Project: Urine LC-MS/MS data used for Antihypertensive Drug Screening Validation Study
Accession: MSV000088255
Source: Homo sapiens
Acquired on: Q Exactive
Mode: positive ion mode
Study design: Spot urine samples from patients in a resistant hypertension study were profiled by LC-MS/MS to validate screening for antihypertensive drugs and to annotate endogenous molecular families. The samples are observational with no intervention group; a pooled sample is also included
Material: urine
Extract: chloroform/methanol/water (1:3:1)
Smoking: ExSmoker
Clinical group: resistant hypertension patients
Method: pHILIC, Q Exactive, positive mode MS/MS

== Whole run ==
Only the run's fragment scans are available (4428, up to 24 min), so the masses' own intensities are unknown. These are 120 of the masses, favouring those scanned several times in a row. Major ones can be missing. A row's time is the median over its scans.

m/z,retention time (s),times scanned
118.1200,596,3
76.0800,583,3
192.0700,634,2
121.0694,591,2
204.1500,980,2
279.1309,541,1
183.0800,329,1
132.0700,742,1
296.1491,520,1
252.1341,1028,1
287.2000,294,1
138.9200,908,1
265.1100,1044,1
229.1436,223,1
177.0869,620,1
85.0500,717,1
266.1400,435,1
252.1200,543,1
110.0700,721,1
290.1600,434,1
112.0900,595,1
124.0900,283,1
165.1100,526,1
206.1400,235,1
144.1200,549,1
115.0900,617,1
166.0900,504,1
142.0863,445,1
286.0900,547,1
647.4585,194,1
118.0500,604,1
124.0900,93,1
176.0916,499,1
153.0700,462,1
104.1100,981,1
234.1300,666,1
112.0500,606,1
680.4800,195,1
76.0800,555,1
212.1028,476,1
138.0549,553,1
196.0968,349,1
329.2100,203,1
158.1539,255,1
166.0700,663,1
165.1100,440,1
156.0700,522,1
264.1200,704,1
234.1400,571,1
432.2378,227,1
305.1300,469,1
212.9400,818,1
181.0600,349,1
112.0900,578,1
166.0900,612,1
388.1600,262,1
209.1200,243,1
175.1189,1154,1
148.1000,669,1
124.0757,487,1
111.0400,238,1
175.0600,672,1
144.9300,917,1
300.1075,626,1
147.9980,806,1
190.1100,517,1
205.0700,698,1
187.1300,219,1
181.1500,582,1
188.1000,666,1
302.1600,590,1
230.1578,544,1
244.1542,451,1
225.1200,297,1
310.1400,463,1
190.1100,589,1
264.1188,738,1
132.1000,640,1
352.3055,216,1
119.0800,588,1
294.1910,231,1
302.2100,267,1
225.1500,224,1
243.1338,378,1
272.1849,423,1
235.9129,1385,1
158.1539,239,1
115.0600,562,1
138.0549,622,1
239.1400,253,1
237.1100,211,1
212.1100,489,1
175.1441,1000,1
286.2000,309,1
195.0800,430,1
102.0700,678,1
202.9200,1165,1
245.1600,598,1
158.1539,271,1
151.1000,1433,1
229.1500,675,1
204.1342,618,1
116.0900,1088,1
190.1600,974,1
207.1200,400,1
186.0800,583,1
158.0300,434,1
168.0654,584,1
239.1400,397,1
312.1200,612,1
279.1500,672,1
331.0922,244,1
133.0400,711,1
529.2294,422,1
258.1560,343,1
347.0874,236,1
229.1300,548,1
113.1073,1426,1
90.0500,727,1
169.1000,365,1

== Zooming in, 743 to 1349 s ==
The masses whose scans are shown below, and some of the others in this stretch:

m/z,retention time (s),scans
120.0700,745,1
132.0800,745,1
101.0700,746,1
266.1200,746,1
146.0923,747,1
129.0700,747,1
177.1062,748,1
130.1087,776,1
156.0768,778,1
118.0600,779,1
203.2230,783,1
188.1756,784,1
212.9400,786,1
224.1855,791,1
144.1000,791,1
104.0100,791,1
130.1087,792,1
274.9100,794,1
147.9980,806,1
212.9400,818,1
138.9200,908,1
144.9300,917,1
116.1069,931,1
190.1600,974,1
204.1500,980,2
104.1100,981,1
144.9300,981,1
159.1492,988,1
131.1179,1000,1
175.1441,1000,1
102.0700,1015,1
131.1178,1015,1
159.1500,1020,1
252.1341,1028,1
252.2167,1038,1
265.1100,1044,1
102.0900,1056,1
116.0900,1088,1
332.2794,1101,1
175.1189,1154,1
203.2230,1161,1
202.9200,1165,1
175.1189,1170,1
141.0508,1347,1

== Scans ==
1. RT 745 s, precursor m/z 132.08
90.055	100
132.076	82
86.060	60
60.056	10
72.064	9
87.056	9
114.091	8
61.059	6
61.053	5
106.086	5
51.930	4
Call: No confident match or formula.

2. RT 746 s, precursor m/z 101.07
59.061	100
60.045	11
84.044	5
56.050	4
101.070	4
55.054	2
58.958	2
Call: Low-mass fragments fit 60.045 C2H6NO+, 59.061 C2H7N2+.

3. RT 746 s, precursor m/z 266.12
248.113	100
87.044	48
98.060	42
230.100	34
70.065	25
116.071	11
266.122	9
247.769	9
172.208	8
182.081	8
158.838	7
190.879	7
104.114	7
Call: Low-mass fragments fit 116.071 C5H10NO2+, 98.060 C5H8NO+, 87.044 C4H7O2+, 70.065 C4H8N+.

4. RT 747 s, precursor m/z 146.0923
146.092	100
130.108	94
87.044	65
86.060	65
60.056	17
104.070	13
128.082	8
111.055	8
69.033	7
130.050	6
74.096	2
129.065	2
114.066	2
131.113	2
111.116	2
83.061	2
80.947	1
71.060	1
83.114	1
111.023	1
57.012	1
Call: Low-mass fragments fit 128.082 C5H10N3O+, 104.070 C4H10NO2+, 87.044 C4H7O2+, 86.060 C4H8NO+, 69.033 C4H5O+.

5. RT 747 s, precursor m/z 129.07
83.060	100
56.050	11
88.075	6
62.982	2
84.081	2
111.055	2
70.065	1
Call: Unknown.

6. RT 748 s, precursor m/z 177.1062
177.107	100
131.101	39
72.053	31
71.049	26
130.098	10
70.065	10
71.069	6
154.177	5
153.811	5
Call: The ion is C6H14N3O3+. What was isolated is the M+1 isotope of that ion.

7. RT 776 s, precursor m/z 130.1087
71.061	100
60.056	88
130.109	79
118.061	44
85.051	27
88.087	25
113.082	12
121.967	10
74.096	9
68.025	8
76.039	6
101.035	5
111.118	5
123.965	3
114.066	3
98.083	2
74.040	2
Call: C4H12N5+ fits the precursor's mass; [M+H]+ of C4H11N5. Structure not assigned.
Assigned peaks:
130.109 = precursor
113.082 = C4H9N4+ loss of NH3
88.087 = C3H10N3+ loss of CH2N2
71.061 = C3H7N2+ loss of CH5N3

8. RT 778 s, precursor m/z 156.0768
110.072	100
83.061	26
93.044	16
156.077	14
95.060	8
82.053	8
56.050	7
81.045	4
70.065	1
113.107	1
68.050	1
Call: Putatively histidine (C6H9N3O2, [M+H]+): NC(Cc1c[nH]cn1)C(=O)O.
Assigned peaks:
156.077 = precursor
110.072 = C5H8N3+ histidine immonium
95.060 = C5H7N2+ loss of CH3NO2
93.044 = C5H5N2+ loss of CH5NO2
83.061 = C4H7N2+ from *Cc1c[nH]cn1
81.045 = C4H5N2+ from *Cc1c[nH]cn1
68.050 = C4H6N+ loss of C2H4N2O2
56.050 = C3H6N+

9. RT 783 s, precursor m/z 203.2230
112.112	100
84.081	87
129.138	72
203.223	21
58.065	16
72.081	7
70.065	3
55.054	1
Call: C10H26N4, seen as [M+H]+. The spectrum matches Spermine, NCCCNCCCCNCCCN (MSI level 2). Stereochemistry is not determined.
Assigned peaks:
203.223 = precursor
129.138 = C7H17N2+ from *CCCCNCCCN
84.081 = C5H10N+
72.081 = C4H10N+
70.065 = C4H8N+
58.065 = C3H8N+

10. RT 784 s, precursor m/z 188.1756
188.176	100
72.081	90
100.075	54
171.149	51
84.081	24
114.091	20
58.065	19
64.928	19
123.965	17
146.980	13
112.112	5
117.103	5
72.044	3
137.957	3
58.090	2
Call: [M+H]+ of N1-Acetylspermidine (C9H21N3O); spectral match. CC(=O)NCCCNCCCCN.
Assigned peaks:
188.176 = precursor
171.149 = C9H19N2O+ loss of NH3
117.103 = C5H13N2O+ from *NCCCNC(C)=O
114.091 = C6H12NO+ loss of C3H10N2
112.112 = C7H14N+ loss of C2H8N2O
100.075 = C5H10NO+ from *CCCNC(C)=O
84.081 = C5H10N+
72.081 = C4H10N+ from *CCCCN
72.044 = C3H6NO+
58.065 = C3H8N+

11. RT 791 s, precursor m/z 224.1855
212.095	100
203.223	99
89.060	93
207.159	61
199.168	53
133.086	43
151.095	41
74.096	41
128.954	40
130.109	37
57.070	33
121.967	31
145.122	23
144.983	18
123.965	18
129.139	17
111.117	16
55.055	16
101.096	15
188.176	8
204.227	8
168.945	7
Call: Low-mass fragments fit 129.139 C7H17N2+, 74.096 C4H12N+.

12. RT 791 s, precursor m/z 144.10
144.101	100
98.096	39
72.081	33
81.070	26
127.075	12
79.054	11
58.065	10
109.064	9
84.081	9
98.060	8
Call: Low-mass fragments fit 127.075 C7H11O2+, 98.096 C6H12N+, 98.060 C5H8NO+, 81.070 C6H9+, 72.081 C4H10N+, 58.065 C3H8N+.

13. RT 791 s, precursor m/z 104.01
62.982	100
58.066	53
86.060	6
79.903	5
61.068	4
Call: Unknown.

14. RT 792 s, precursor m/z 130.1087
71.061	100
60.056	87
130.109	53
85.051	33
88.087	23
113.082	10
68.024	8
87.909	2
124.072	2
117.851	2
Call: Ion C4H12N5+; neutral C4H11N5, RDBE 2; structure open.
Assigned peaks:
130.109 = precursor
113.082 = C4H9N4+ loss of NH3
88.087 = C3H10N3+ loss of CH2N2
71.061 = C3H7N2+ loss of CH5N3

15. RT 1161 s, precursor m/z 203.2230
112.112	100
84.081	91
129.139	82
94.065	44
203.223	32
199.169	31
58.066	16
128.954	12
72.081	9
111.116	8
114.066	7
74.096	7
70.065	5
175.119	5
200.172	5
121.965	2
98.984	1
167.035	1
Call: Low-mass fragments fit 129.139 C7H17N2+, 74.096 C4H12N+, 72.081 C4H10N+, 58.066 C3H8N+. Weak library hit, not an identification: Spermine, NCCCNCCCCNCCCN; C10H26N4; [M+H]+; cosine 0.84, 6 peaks.

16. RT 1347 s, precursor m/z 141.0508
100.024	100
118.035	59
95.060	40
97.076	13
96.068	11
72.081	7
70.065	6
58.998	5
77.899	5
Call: Reads as magnesium adduct ion (MgC4H9N2O2+). This scan alone may not settle the call.

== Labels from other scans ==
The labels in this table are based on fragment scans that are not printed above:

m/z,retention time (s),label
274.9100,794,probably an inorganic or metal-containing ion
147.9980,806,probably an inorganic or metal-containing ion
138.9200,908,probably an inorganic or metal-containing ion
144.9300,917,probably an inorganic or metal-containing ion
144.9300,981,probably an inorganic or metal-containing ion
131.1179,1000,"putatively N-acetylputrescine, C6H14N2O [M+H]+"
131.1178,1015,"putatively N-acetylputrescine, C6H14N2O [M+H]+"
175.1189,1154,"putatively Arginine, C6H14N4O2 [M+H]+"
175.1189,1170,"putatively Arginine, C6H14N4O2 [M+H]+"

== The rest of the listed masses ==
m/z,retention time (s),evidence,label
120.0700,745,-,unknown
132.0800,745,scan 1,unknown
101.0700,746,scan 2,unknown
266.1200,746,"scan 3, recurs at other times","unknown (perhaps background, or a peak's tail)"
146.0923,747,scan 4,unknown
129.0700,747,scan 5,unknown
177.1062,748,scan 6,perhaps an isotope peak of C6H14N3O3+
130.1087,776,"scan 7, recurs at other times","probably C4H11N5 [M+H]+ (perhaps background, or a peak's tail)"
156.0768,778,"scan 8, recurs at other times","putatively histidine, C6H9N3O2 [M+H]+ (perhaps background, or a peak's tail)"
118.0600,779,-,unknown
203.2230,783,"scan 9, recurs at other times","putatively Spermine, C10H26N4 [M+H]+ (perhaps background, or a peak's tail)"
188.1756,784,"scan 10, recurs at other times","putatively N1-Acetylspermidine, C9H21N3O [M+H]+ (perhaps background, or a peak's tail)"
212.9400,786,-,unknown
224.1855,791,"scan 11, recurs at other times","unknown (perhaps background, or a peak's tail)"
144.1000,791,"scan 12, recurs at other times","unknown (perhaps background, or a peak's tail)"
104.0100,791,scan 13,unknown
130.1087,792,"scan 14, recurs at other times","C4H12N5+ (perhaps background, or a peak's tail)"
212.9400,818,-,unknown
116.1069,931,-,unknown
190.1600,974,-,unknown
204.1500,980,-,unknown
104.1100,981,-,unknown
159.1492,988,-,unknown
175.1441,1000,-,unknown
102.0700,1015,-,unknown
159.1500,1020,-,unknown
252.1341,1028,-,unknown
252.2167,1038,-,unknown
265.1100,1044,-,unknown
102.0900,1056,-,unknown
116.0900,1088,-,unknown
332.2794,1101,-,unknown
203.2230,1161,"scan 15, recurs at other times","unknown (perhaps background, or a peak's tail)"
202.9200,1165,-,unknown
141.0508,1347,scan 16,probably a magnesium adduct ion